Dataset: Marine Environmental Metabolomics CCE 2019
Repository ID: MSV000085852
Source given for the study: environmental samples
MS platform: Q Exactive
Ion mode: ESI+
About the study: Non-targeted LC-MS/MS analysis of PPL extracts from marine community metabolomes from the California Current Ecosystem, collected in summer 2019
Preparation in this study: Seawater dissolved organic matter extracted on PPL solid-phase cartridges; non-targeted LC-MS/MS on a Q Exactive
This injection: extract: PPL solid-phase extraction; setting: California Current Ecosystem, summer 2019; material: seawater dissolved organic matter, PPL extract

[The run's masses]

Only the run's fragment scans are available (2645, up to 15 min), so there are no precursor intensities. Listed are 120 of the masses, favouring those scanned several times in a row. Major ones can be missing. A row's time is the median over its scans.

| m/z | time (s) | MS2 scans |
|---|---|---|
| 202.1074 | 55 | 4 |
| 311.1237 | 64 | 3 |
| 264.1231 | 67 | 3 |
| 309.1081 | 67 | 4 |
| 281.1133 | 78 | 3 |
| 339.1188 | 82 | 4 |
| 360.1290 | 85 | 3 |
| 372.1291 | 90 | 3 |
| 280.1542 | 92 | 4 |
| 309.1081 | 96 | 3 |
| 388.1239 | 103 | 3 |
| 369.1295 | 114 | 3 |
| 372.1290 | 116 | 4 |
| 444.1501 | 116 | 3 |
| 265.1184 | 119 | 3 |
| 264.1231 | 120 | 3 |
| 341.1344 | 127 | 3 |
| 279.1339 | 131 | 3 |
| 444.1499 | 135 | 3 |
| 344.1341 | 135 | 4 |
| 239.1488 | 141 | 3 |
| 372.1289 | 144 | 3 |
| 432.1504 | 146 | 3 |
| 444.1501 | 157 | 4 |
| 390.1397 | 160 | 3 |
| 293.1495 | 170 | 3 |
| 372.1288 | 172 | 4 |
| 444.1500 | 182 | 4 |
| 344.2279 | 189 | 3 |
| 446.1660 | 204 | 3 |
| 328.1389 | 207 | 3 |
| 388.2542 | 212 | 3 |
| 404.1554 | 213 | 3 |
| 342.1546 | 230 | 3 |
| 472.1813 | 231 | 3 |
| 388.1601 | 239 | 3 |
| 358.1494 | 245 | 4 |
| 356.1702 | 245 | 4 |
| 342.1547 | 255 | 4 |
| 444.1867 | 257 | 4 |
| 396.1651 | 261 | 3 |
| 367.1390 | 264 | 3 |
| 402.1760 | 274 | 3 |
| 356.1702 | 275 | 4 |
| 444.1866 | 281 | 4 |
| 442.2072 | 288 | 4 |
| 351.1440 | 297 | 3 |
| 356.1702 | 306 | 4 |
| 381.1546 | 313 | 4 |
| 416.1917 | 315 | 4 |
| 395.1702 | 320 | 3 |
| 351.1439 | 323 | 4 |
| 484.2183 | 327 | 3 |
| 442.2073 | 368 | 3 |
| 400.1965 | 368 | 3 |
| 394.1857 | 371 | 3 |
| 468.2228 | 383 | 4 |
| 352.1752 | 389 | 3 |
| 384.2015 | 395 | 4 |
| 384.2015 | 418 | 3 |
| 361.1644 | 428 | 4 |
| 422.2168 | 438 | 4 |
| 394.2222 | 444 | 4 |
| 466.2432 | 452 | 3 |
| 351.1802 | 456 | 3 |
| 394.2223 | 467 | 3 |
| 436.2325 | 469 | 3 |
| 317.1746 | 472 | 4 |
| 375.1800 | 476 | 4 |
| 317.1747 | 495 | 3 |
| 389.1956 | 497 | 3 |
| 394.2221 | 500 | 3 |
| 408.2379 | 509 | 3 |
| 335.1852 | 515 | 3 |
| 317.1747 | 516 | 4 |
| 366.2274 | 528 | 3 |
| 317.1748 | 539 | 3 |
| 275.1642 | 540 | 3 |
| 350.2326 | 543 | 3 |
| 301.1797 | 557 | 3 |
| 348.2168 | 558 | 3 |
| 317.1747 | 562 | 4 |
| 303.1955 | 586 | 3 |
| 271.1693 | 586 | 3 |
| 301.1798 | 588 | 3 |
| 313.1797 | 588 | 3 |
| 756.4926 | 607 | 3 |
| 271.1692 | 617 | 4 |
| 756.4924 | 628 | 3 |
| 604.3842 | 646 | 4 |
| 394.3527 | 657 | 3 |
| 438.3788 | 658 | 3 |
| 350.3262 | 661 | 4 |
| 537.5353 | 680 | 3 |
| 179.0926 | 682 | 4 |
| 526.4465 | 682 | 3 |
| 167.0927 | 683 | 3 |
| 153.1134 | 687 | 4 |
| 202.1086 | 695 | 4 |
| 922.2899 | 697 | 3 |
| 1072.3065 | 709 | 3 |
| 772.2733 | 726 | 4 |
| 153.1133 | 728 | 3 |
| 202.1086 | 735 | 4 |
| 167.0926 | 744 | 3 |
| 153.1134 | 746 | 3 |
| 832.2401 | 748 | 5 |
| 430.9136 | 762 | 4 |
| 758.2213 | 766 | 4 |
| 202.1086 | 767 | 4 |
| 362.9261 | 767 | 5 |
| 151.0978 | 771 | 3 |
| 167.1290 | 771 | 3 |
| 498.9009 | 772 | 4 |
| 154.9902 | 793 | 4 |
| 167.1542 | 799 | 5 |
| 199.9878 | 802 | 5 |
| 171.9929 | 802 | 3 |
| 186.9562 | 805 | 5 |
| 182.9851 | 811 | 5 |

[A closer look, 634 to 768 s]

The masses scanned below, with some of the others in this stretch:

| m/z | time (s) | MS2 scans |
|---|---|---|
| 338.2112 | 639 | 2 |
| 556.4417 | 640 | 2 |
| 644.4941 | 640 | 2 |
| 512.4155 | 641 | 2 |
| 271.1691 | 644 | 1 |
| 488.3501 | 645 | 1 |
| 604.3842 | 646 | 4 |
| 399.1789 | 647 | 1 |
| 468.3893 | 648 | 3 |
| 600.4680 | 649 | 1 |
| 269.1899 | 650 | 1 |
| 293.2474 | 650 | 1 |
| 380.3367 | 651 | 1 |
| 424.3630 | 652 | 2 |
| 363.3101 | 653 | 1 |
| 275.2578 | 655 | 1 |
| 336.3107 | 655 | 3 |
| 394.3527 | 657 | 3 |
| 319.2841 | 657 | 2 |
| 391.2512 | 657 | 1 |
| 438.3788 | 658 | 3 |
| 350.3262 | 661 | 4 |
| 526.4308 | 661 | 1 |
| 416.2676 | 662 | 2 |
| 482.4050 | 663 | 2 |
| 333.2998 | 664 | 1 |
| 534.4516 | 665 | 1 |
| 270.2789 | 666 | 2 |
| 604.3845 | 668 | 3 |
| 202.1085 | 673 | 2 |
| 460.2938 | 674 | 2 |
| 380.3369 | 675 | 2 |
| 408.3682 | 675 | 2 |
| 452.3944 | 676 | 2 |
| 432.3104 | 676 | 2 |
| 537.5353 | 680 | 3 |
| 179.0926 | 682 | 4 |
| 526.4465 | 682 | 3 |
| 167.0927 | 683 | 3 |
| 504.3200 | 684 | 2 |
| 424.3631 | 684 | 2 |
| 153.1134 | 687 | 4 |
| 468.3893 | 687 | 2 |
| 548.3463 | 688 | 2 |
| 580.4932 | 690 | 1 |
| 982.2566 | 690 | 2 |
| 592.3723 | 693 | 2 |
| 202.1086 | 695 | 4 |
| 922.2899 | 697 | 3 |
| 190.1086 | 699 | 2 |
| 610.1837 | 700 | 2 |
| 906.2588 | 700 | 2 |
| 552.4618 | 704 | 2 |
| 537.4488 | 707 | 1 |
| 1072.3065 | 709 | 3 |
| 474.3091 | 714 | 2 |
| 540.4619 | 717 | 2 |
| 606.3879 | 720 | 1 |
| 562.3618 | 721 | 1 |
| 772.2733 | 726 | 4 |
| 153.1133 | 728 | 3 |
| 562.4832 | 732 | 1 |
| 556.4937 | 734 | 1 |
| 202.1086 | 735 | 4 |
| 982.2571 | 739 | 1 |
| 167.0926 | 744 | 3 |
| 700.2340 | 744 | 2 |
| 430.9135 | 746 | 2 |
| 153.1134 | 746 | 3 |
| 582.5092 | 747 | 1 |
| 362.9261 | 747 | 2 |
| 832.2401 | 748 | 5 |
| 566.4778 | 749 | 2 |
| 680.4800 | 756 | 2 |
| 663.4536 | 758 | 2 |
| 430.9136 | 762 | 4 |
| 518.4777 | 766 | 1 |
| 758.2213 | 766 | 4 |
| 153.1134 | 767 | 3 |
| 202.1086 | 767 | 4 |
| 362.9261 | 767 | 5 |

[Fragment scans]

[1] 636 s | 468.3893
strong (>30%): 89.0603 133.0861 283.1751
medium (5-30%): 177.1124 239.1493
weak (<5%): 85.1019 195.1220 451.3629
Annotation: Ion C24H54NO7+, likely [M+NH4]+ of C24H50O7; structure open.
Candidates for C24H50O7 [M+NH4]+, with the chance of each:
- Hexaethylene glycol monododecyl ether, CCCCCCCCCCCCOCCOCCOCCOCCOCCOCCO: 38%
- CCCCCCCCCCC(C)OCCOCCOCCOCCOCCOCCO (in silico): 5%
- something else: 57%
Peak assignments:
- 85.1019 C6H13+
- 239.1493 C10H23O6+
- 283.1751 C12H27O7+

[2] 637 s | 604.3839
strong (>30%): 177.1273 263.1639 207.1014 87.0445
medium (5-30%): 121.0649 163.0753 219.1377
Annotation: [M+NH4]+ of C34H50O8, probably Cc1cc(CCC(=O)OCCOCCOCCOC(=O)CCc2cc(C)c(O)c(C(C)(C)C)c2)cc(C(C)(C)C)c1O. Class: Benzene and substituted derivatives.
Candidates for C34H50O8 [M+NH4]+, with the chance of each:
- Cc1cc(CCC(=O)OCCOCCOCCOC(=O)CCc2cc(C)c(O)c(C(C)(C)C)c2)cc(C(C)(C)C)c1O: 85%
- something else: 15%
Peak assignments:
- 87.0445 C4H7O2+
- 121.0649 C8H9O+
- 163.0753 C10H11O2+
- 177.1273 C12H17O+
- 207.1014 C12H15O3+
- 219.1377 C14H19O2+

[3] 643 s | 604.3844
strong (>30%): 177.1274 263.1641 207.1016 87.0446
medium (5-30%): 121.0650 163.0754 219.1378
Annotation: [M+NH4]+ of C34H50O8, probably Cc1cc(CCC(=O)OCCOCCOCCOC(=O)CCc2cc(C)c(O)c(C(C)(C)C)c2)cc(C(C)(C)C)c1O.
Candidates for C34H50O8 [M+NH4]+, with the chance of each:
- Cc1cc(CCC(=O)OCCOCCOCCOC(=O)CCc2cc(C)c(O)c(C(C)(C)C)c2)cc(C(C)(C)C)c1O: 85%
- something else: 15%
Peak assignments:
- 87.0446 C4H7O2+
- 121.0650 C8H9O+
- 163.0754 C10H11O2+
- 177.1274 C12H17O+
- 207.1016 C12H15O3+
- 219.1378 C14H19O2+
- 263.1641 C16H23O3+

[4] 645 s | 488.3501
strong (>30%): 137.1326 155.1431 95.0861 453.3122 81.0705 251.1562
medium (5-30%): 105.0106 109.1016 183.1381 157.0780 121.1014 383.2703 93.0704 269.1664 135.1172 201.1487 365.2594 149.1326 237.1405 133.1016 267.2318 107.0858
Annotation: Formula candidates: C26H51NO5P+ 0.13. Small ions: 149.1326 C11H17+, 137.1326 C10H17+, 135.1172 C10H15+, 133.1016 C10H13+, 121.1014 C9H13+, 109.1016 C8H13+, 107.0858 C8H11+, 95.0861 C7H11+, 93.0704 C7H9+, 81.0705 C6H9+.

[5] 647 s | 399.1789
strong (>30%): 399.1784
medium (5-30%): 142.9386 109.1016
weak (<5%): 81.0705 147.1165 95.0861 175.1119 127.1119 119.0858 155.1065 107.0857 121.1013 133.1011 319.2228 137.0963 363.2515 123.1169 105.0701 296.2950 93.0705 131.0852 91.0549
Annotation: Precursor loses SO3 to 319.2228. Small ions: 137.0963 C9H13O+, 133.1011 C10H13+, 127.1119 C8H15O+, 123.1169 C9H15+, 121.1013 C9H13+, 119.0858 C9H11+, 109.1016 C8H13+, 107.0857 C8H11+, 105.0701 C8H9+, 95.0861 C7H11+, 93.0705 C7H9+, 91.0549 C7H7+, 81.0705 C6H9+.

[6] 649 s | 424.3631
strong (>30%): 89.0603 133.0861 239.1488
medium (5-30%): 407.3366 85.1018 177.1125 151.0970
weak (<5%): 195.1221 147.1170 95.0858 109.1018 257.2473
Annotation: [M+NH4]+ of C22H46O6; probably Laureth-5, CCCCCCCCCCCCOCCOCCOCCOCCOCCO or a near isomer. Class: Organooxygen compounds.
Peak assignments:
- 85.1018 C6H13+
- 147.1170 C11H15+
- 151.0970 C6H15O4+
- 239.1488 C10H23O6+
- 407.3366 C22H47O6+ (loss of NH3)

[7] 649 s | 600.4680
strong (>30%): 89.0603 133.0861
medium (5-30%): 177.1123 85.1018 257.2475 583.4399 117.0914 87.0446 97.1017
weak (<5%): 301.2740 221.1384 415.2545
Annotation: [M+NH4]+ of C30H62O10; a weak lead is CCCCCCCCCCOCC(C)OCC(C)OCCOCCOCCOCCOCCOCCOCCO or something close to it.
Candidates for C30H62O10 [M+NH4]+, with the chance of each:
- CCCCCCCCCCOCC(C)OCC(C)OCCOCCOCCOCCOCCOCCOCCO: 39%
- Polidocanol, CCCCCCCCCCCCOCCOCCOCCOCCOCCOCCOCCOCCOCCO: 3%
- something else: 58%
Peak assignments:
- 85.1018 C6H13+
- 87.0446 C4H7O2+
- 89.0603 C4H9O2+
- 97.1017 C7H13+
- 117.0914 C6H13O2+
- 133.0861 C6H13O3+
- 177.1123 C8H17O4+
- 221.1384 C10H21O5+
- 257.2475 C16H33O2+
- 301.2740 C18H37O3+

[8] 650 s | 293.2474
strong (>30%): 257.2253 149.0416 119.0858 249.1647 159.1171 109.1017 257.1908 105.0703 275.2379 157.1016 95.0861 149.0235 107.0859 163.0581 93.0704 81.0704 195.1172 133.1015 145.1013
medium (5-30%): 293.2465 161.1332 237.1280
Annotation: The ion is C19H33O2+.
Candidates for C19H32O2 [M+H]+, with the chance of each:
- Androstane-3,17-diol, CC12CCC3C(CCC4CC(O)CCC43C)C1CCC2O: 11%
- CC12CCCC1C1CCC3CC(O)CCC3(C)C1C(O)C2: 9%
- CC12CCC3C(CCC4CC(O)CCC43C)C1CCCO2: 6%
- something else: 74%
Peak assignments:
- 81.0704 C6H9+
- 93.0704 C7H9+
- 95.0861 C7H11+
- 105.0703 C8H9+
- 107.0859 C8H11+
- 109.1017 C8H13+
- 119.0858 C9H11+
- 133.1015 C10H13+
- 161.1332 C12H17+
- 275.2379 C19H31O+ (loss of H2O)
- 293.2465 C19H33O2+ (precursor)

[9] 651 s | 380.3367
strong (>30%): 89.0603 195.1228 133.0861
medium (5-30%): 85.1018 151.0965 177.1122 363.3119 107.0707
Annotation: [M+NH4]+ of C20H42O5; a weak lead is 3,6,9,12-Tetraoxatetracosan-1-ol, CCCCCCCCCCCCOCCOCCOCCOCCO or something close to it.
Peak assignments:
- 85.1018 C6H13+
- 107.0707 C4H11O3+
- 151.0965 C6H15O4+
- 195.1228 C8H19O5+
- 363.3119 C20H43O5+ (loss of NH3)

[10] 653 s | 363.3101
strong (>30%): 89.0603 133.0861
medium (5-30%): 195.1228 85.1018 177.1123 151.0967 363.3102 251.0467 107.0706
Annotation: Appears at about the same time as scan 9, and together they fit one molecule, C20H42O5, as [M+NH4]+ there and [M+H]+ here. [M+H]+ of C20H42O5; a weak lead is 3,6,9,12-Tetraoxatetracosan-1-ol, CCCCCCCCCCCCOCCOCCOCCOCCO or something close to it.
Candidates for C20H42O5 [M+H]+, with the chance of each:
- 3,6,9,12-Tetraoxatetracosan-1-ol, CCCCCCCCCCCCOCCOCCOCCOCCO: 30%
- 2-[2-[2-[2-(3-methylundecoxy)ethoxy]ethoxy]ethoxy]ethanol, CCCCCCCCC(C)CCOCCOCCOCCOCCO: 3%
- something else: 67%
Peak assignments:
- 85.1018 C6H13+
- 107.0706 C4H11O3+
- 151.0967 C6H15O4+
- 195.1228 C8H19O5+
- 363.3102 C20H43O5+ (precursor)

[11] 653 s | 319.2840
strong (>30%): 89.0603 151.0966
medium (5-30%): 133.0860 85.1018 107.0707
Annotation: C18H38O4, seen as [M+H]+. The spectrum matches Triethylene Glycol Monododecyl Ether, C(CC)CCCCCCCCCOCCOCCOCCO (MSI level 2). Chain isomers are possible.
Peak assignments:
- 85.1018 C6H13+
- 107.0707 C4H11O3+
- 151.0966 C6H15O4+

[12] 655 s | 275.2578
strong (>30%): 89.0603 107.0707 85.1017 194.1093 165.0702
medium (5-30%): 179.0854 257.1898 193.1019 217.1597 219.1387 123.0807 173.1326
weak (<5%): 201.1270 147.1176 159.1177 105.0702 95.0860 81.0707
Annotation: [M+H]+ of C16H34O3; a weak lead is 2-(2-dodecoxyethoxy)ethanol, CCCCCCCCCCCCOCCOCCO or something close to it.
Peak assignments:
- 81.0707 C6H9+
- 85.1017 C6H13+
- 95.0860 C7H11+
- 107.0707 C4H11O3+

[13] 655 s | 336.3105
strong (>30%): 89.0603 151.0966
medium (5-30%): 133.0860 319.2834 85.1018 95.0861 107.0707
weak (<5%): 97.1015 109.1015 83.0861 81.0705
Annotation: Elutes with scan 11, and the two masses fit one molecule, C18H38O4, as [M+H]+ there and [M+NH4]+ here. [M+NH4]+ of C18H38O4; probably Triethylene Glycol Monododecyl Ether, CCCCCCCCCCCCOCCOCCOCCO or a near isomer.
Peak assignments:
- 85.1018 C6H13+
- 95.0861 C7H11+
- 97.1015 C7H13+
- 107.0707 C4H11O3+
- 109.1015 C8H13+
- 151.0966 C6H15O4+

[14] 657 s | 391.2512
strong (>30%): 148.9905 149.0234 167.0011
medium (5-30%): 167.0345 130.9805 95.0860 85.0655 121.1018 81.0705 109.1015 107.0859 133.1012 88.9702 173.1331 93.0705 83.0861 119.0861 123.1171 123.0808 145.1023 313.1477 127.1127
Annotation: Formula candidates: C20H39O5S+ 0.37. Small ions: 173.1331 C13H17+, 133.1012 C10H13+, 127.1127 C8H15O+, 123.1171 C9H15+, 123.0808 C8H11O+, 121.1018 C9H13+, 119.0861 C9H11+, 109.1015 C8H13+, 107.0859 C8H11+, 95.0860 C7H11+, 93.0705 C7H9+, 85.0655 C5H9O+, 83.0861 C6H11+, 81.0705 C6H9+.

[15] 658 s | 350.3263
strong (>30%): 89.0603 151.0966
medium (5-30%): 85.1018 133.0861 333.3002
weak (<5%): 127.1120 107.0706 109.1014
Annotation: [M+NH4]+ of C19H40O4; a weak lead is 2-[2-(2-tridecoxyethoxy)ethoxy]ethanol, CCCCCCCCCCCCCOCCOCCOCCO or something close to it. Class: Organooxygen compounds.
Peak assignments:
- 85.1018 C6H13+
- 151.0966 C6H15O4+
- 333.3002 C19H41O4+ (loss of NH3)

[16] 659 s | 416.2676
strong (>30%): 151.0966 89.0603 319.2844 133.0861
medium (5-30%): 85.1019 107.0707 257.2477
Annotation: [M+NH4]+ of C18H38O7S; probably 2-[2-(2-dodecoxyethoxy)ethoxy]ethyl hydrogen sulfate, CCCCCCCCCCCCOCCOCCOCCOS(=O)(=O)O or a near isomer.
Peak assignments:
- 85.1019 C6H13+
- 89.0603 C4H9O2+
- 107.0707 C4H11O3+
- 133.0861 C6H13O3+
- 151.0966 C6H15O4+
- 257.2477 C16H33O2+
- 319.2844 C18H39O4+ (loss of H3NO3S)

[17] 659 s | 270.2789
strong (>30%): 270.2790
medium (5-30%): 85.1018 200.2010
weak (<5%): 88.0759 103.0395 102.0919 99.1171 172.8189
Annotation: Ion C17H36NO+, likely [M+H]+ of C17H35NO; structure open.
Candidates for C17H35NO [M+H]+, with the chance of each:
- N-(3-methylbutyl)dodecanamide, CCCCCCCCCCCC(=O)NCCC(C)C: 16%
- amylamine-C12:0, CCCCCCCCCCCC(=O)NCCCCC: 7%
- something else: 77%
Peak assignments:
- 85.1018 C6H13+
- 88.0759 C4H10NO+
- 99.1171 C7H15+
- 102.0919 C5H12NO+
- 200.2010 C12H26NO+ (loss of C5H10)
- 270.2790 C17H36NO+ (precursor)

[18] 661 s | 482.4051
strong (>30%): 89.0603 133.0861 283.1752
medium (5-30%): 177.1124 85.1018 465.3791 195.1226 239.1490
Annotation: Ion C25H56NO7+, likely [M+NH4]+ of C25H52O7; structure open.
Candidates for C25H52O7 [M+NH4]+, with the chance of each:
- CCCCCCCCCCCCCOCCOCCOCCOCCOCCOCCO: 27%
- CCCCCCCCCCCC(C)OCCOCCOCCOCCOCCOCCO (in silico): 8%
- something else: 65%
Peak assignments:
- 85.1018 C6H13+
- 195.1226 C8H19O5+
- 239.1490 C10H23O6+
- 283.1752 C12H27O7+
- 465.3791 C25H53O7+ (loss of NH3)

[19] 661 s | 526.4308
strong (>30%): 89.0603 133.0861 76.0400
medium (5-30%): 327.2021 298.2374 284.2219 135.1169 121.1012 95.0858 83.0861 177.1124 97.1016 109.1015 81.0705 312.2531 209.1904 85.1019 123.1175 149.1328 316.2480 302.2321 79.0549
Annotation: The ion is C27H60NO8+. A better scan would help confirm this.
Peak assignments:
- 79.0549 C6H7+
- 81.0705 C6H9+
- 83.0861 C6H11+
- 85.1019 C6H13+
- 95.0858 C7H11+
- 97.1016 C7H13+
- 109.1015 C8H13+
- 121.1012 C9H13+
- 123.1175 C9H15+
- 135.1169 C10H15+
- 149.1328 C11H17+
- 209.1904 C14H25O+
- 284.2219 C16H30NO3+
- 327.2021 C14H31O8+

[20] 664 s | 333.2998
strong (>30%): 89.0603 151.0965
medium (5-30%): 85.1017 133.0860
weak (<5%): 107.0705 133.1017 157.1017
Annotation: Appears at about the same time as scan 15, and together they fit one molecule, C19H40O4, as [M+NH4]+ there and [M+H]+ here. [M+H]+ of C19H40O4; a weak lead is 2-[2-(2-tridecoxyethoxy)ethoxy]ethanol, CCCCCCCCCCCCCOCCOCCOCCO or something close to it.
Peak assignments:
- 85.1017 C6H13+
- 107.0705 C4H11O3+
- 133.1017 C10H13+
- 151.0965 C6H15O4+

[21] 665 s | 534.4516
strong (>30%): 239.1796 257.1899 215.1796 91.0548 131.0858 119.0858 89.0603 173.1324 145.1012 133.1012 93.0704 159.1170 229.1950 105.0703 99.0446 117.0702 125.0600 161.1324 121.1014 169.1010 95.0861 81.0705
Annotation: Ion formula probably C33H60NO4+.
Peak assignments:
- 81.0705 C6H9+
- 91.0548 C7H7+
- 93.0704 C7H9+
- 95.0861 C7H11+
- 99.0446 C5H7O2+
- 105.0703 C8H9+
- 117.0702 C9H9+
- 119.0858 C9H11+
- 121.1014 C9H13+
- 125.0600 C7H9O2+
- 131.0858 C10H11+
- 133.1012 C10H13+
- 161.1324 C12H17+
- 169.1010 C13H13+
- 173.1324 C13H17+
- 215.1796 C16H23+
- 229.1950 C17H25+
- 239.1796 C18H23+
- 257.1899 C18H25O+

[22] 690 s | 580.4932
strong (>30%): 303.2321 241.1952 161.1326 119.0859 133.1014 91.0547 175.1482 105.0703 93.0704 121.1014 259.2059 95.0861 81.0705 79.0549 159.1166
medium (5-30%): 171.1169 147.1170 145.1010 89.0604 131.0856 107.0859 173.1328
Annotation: Ion formula probably C35H66NO5+.
Peak assignments:
- 79.0549 C6H7+
- 81.0705 C6H9+
- 91.0547 C7H7+
- 93.0704 C7H9+
- 95.0861 C7H11+
- 105.0703 C8H9+
- 107.0859 C8H11+
- 119.0859 C9H11+
- 121.1014 C9H13+
- 131.0856 C10H11+
- 133.1014 C10H13+
- 147.1170 C11H15+
- 161.1326 C12H17+
- 171.1169 C13H15+
- 173.1328 C13H17+
- 175.1482 C13H19+
- 241.1952 C18H25+
- 259.2059 C18H27O+
- 303.2321 C20H31O2+

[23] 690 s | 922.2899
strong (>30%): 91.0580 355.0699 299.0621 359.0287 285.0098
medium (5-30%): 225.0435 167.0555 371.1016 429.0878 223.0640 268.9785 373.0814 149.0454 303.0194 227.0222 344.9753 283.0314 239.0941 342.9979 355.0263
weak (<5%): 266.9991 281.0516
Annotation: Reads as siloxane background ion.

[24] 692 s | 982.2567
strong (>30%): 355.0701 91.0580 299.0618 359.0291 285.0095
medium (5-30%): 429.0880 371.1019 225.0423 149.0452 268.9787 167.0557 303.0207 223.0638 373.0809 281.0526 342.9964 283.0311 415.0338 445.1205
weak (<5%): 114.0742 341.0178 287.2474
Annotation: Reads as siloxane background ion.

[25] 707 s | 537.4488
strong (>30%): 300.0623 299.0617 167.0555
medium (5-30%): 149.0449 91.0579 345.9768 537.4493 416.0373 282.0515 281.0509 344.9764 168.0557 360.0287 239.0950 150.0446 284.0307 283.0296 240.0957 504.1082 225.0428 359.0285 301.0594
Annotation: Small ions: 168.0557 C10H6N3+, 149.0449 C5H9O5+.

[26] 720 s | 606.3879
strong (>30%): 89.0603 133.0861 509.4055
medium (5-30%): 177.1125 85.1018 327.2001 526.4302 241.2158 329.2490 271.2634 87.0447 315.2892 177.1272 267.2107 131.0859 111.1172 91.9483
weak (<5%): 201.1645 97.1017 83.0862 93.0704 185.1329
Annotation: Ion C27H60NO11S+, likely [M+NH4]+ of C27H56O11S; structure open. Class: Organic sulfuric acids and derivatives.
Candidates for C27H56O11S [M+NH4]+, with the chance of each:
- CCCCCCCCCCCCCOCCOCCOCCOCCOCCOCCOCCOS(=O)(=O)O: 47%
- something else: 53%
Peak assignments:
- 83.0862 C6H11+
- 85.1018 C6H13+
- 87.0447 C4H7O2+
- 89.0603 C4H9O2+
- 93.0704 C7H9+
- 97.1017 C7H13+
- 111.1172 C8H15+
- 131.0859 C10H11+
- 133.0861 C6H13O3+
- 177.1125 C8H17O4+
- 177.1272 C12H17O+
- 185.1329 C14H17+
- 201.1645 C15H21+
- 267.2107 C20H27+
- 271.2634 C17H35O2+
- 327.2001 C18H31O3S+
- 329.2490 C22H33O2+
- 509.4055 C27H57O8+ (loss of H3NO3S)

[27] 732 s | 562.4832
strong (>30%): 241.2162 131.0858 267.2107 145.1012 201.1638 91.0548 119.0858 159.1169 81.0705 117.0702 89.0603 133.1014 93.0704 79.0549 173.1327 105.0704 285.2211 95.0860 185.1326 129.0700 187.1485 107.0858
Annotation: The ion is C35H64NO4+.
Peak assignments:
- 79.0549 C6H7+
- 81.0705 C6H9+
- 91.0548 C7H7+
- 93.0704 C7H9+
- 95.0860 C7H11+
- 105.0704 C8H9+
- 107.0858 C8H11+
- 117.0702 C9H9+
- 119.0858 C9H11+
- 129.0700 C10H9+
- 131.0858 C10H11+
- 133.1014 C10H13+
- 173.1327 C13H17+
- 185.1326 C14H17+
- 187.1485 C14H19+
- 201.1638 C15H21+
- 241.2162 C15H29O2+
- 267.2107 C20H27+

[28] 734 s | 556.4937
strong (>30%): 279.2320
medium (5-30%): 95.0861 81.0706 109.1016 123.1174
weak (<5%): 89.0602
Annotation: Ion C33H66NO5+, likely [M+NH4]+ of C33H62O5; structure open.
Peak assignments:
- 81.0706 C6H9+
- 95.0861 C7H11+
- 109.1016 C8H13+
- 123.1174 C9H15+
- 279.2320 C18H31O2+

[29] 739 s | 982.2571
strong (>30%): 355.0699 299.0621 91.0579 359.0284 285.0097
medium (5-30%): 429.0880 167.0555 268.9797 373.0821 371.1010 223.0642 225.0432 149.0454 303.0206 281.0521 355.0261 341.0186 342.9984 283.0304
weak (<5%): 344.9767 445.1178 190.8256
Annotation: Reads as siloxane background ion.

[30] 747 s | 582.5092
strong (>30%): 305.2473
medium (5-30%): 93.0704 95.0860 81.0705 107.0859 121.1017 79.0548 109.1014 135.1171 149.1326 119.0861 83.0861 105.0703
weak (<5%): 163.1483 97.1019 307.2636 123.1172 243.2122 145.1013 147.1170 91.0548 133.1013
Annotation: Ion formula probably C35H68NO5+.
Peak assignments:
- 79.0548 C6H7+
- 81.0705 C6H9+
- 83.0861 C6H11+
- 91.0548 C7H7+
- 93.0704 C7H9+
- 95.0860 C7H11+
- 97.1019 C7H13+
- 105.0703 C8H9+
- 107.0859 C8H11+
- 109.1014 C8H13+
- 119.0861 C9H11+
- 121.1017 C9H13+
- 123.1172 C9H15+
- 133.1013 C10H13+
- 135.1171 C10H15+
- 147.1170 C11H15+
- 149.1326 C11H17+
- 163.1483 C12H19+
- 243.2122 C18H27+
- 307.2636 C20H35O2+

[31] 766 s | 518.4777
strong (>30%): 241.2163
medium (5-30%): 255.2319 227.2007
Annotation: Ion C30H64NO5+, likely [M+NH4]+ of C30H60O5; structure open.
Candidates for C30H60O5 [M+NH4]+, with the chance of each:
- 2-[2-(2-dodecoxyethoxy)ethoxy]ethyl dodecanoate, CCCCCCCCCCCCOCCOCCOCCOC(=O)CCCCCCCCCCC: 14%
- CCCCCCCCCCCCC(=O)OCCOCCOCCOCCCCCCCCCCC (in silico): 10%
- something else: 76%
Peak assignments:
- 227.2007 C14H27O2+
- 241.2163 C15H29O2+
- 255.2319 C16H31O2+

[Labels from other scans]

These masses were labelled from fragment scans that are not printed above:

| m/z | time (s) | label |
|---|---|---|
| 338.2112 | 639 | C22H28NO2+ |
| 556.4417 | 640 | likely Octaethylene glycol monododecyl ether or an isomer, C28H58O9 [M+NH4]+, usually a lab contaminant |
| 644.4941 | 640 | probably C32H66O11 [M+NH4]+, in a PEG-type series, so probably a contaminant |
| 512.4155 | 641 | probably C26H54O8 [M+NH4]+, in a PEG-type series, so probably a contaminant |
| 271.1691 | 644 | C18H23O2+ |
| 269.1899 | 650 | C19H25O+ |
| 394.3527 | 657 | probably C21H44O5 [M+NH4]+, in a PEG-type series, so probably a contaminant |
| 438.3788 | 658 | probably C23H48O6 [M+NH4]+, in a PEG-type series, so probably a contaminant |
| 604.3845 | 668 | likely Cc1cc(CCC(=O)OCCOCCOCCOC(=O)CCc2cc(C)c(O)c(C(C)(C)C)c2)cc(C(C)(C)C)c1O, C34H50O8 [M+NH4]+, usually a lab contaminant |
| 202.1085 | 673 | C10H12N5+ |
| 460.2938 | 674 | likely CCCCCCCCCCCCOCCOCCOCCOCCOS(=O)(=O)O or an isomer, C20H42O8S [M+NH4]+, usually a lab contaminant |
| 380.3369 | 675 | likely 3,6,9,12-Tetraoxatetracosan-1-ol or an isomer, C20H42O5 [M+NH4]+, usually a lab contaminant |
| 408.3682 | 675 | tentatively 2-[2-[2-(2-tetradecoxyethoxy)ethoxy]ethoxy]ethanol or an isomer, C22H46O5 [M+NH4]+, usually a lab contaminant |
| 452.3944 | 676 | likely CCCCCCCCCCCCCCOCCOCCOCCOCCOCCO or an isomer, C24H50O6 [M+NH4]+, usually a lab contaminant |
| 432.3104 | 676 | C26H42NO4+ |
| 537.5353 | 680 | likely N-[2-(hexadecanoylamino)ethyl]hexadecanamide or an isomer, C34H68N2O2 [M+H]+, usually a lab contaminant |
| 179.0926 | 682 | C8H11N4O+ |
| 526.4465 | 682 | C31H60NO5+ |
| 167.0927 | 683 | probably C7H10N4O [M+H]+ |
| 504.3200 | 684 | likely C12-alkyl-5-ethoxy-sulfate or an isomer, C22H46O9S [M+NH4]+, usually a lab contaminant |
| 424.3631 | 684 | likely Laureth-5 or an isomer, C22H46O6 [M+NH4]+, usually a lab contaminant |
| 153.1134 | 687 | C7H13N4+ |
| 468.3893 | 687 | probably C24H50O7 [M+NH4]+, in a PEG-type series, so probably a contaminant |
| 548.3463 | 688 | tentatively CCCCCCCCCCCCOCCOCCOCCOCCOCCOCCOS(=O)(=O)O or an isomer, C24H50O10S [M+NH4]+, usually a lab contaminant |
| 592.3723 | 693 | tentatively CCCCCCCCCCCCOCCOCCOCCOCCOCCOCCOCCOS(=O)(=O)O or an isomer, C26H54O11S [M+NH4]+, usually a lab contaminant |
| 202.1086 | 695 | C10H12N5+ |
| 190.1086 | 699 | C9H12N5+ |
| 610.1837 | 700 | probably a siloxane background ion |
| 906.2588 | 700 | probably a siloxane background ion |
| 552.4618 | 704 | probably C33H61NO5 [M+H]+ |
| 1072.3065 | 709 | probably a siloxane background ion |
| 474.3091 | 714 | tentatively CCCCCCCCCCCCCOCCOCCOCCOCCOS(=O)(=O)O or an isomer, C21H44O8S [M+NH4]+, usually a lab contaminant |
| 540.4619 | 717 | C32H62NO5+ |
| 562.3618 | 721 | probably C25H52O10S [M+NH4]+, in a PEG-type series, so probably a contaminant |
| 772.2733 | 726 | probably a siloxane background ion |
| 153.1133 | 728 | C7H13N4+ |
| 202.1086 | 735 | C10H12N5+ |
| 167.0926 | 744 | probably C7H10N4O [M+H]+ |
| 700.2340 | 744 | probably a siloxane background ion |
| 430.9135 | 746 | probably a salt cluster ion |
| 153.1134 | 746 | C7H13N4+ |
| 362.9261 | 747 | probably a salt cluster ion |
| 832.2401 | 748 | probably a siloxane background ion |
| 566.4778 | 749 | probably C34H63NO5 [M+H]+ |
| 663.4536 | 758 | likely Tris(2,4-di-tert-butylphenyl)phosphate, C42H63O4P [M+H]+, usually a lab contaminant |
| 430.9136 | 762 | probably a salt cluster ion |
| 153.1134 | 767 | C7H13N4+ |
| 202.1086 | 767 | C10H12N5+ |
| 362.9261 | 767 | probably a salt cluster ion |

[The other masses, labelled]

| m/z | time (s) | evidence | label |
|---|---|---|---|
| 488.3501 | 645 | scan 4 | unknown |
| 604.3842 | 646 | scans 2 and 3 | likely Cc1cc(CCC(=O)OCCOCCOCCOC(=O)CCc2cc(C)c(O)c(C(C)(C)C)c2)cc(C(C)(C)C)c1O, C34H50O8 [M+NH4]+, usually a lab contaminant |
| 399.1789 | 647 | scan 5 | unknown |
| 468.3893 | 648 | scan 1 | probably C24H50O7 [M+NH4]+, in a PEG-type series, so probably a contaminant |
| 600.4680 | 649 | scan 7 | tentatively CCCCCCCCCCOCC(C)OCC(C)OCCOCCOCCOCCOCCOCCOCCO or an isomer, C30H62O10 [M+NH4]+, usually a lab contaminant |
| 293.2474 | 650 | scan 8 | C19H33O2+ |
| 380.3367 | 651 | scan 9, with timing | probably [M+NH4]+ of the molecule that gives 363.3101 (tentatively 3,6,9,12-Tetraoxatetracosan-1-ol or an isomer), usually a lab contaminant |
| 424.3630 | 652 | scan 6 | likely Laureth-5 or an isomer, C22H46O6 [M+NH4]+, usually a lab contaminant |
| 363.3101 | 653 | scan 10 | tentatively 3,6,9,12-Tetraoxatetracosan-1-ol or an isomer, C20H42O5 [M+H]+, usually a lab contaminant |
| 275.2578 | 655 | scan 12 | tentatively 2-(2-dodecoxyethoxy)ethanol or an isomer, C16H34O3 [M+H]+, usually a lab contaminant |
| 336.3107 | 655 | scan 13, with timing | probably [M+NH4]+ of the molecule that gives 319.2841 (putatively Triethylene Glycol Monododecyl Ether or an isomer), usually a lab contaminant |
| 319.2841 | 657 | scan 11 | putatively Triethylene Glycol Monododecyl Ether or an isomer, C18H38O4 [M+H]+, usually a lab contaminant |
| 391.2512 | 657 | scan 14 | unknown |
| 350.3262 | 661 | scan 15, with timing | probably [M+NH4]+ of the molecule that gives 333.2998 (tentatively 2-[2-(2-tridecoxyethoxy)ethoxy]ethanol or an isomer), usually a lab contaminant |
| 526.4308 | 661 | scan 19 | probably C27H60NO8+, in a PEG-type series, so probably a contaminant |
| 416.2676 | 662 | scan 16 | likely 2-[2-(2-dodecoxyethoxy)ethoxy]ethyl hydrogen sulfate or an isomer, C18H38O7S [M+NH4]+, usually a lab contaminant |
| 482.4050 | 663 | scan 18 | probably C25H52O7 [M+NH4]+, in a PEG-type series, so probably a contaminant |
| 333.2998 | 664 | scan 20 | tentatively 2-[2-(2-tridecoxyethoxy)ethoxy]ethanol or an isomer, C19H40O4 [M+H]+, usually a lab contaminant |
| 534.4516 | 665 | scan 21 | tentatively C33H60NO4+ |
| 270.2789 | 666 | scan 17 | probably C17H35NO [M+H]+ |
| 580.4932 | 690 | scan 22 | tentatively C35H66NO5+ |
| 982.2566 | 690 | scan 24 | probably a siloxane background ion |
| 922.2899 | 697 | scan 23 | probably a siloxane background ion |
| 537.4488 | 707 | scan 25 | unknown |
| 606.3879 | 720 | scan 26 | probably C27H56O11S [M+NH4]+, in a PEG-type series, so probably a contaminant |
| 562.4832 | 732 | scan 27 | C35H64NO4+ |
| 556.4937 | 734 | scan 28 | probably C33H62O5 [M+NH4]+ |
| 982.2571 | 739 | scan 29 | probably a siloxane background ion |
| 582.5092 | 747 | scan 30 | tentatively C35H68NO5+ |
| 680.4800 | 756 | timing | probably [M+NH4]+ of the molecule that gives 663.4536 (likely Tris(2,4-di-tert-butylphenyl)phosphate), usually a lab contaminant |
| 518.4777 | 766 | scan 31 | probably C30H60O5 [M+NH4]+ |
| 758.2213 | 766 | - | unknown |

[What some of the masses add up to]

- At 653 s, 2 masses probably come from one molecule, tentatively 3,6,9,12-Tetraoxatetracosan-1-ol or an isomer (C20H42O5), usually a lab contaminant: 363.3101 [M+H]+ and 380.3367 [M+NH4]+.
- At 657 s, 2 masses probably come from one molecule, putatively Triethylene Glycol Monododecyl Ether or an isomer (C18H38O4), usually a lab contaminant: 319.2841 [M+H]+ and 336.3107 [M+NH4]+.
- At 664 s, 2 masses probably come from one molecule, tentatively 2-[2-(2-tridecoxyethoxy)ethoxy]ethanol or an isomer (C19H40O4), usually a lab contaminant: 333.2998 [M+H]+ and 350.3262 [M+NH4]+.
- At 758 s, 2 masses probably come from one molecule, likely Tris(2,4-di-tert-butylphenyl)phosphate (C42H63O4P), usually a lab contaminant: 663.4536 [M+H]+ and 680.4800 [M+NH4]+.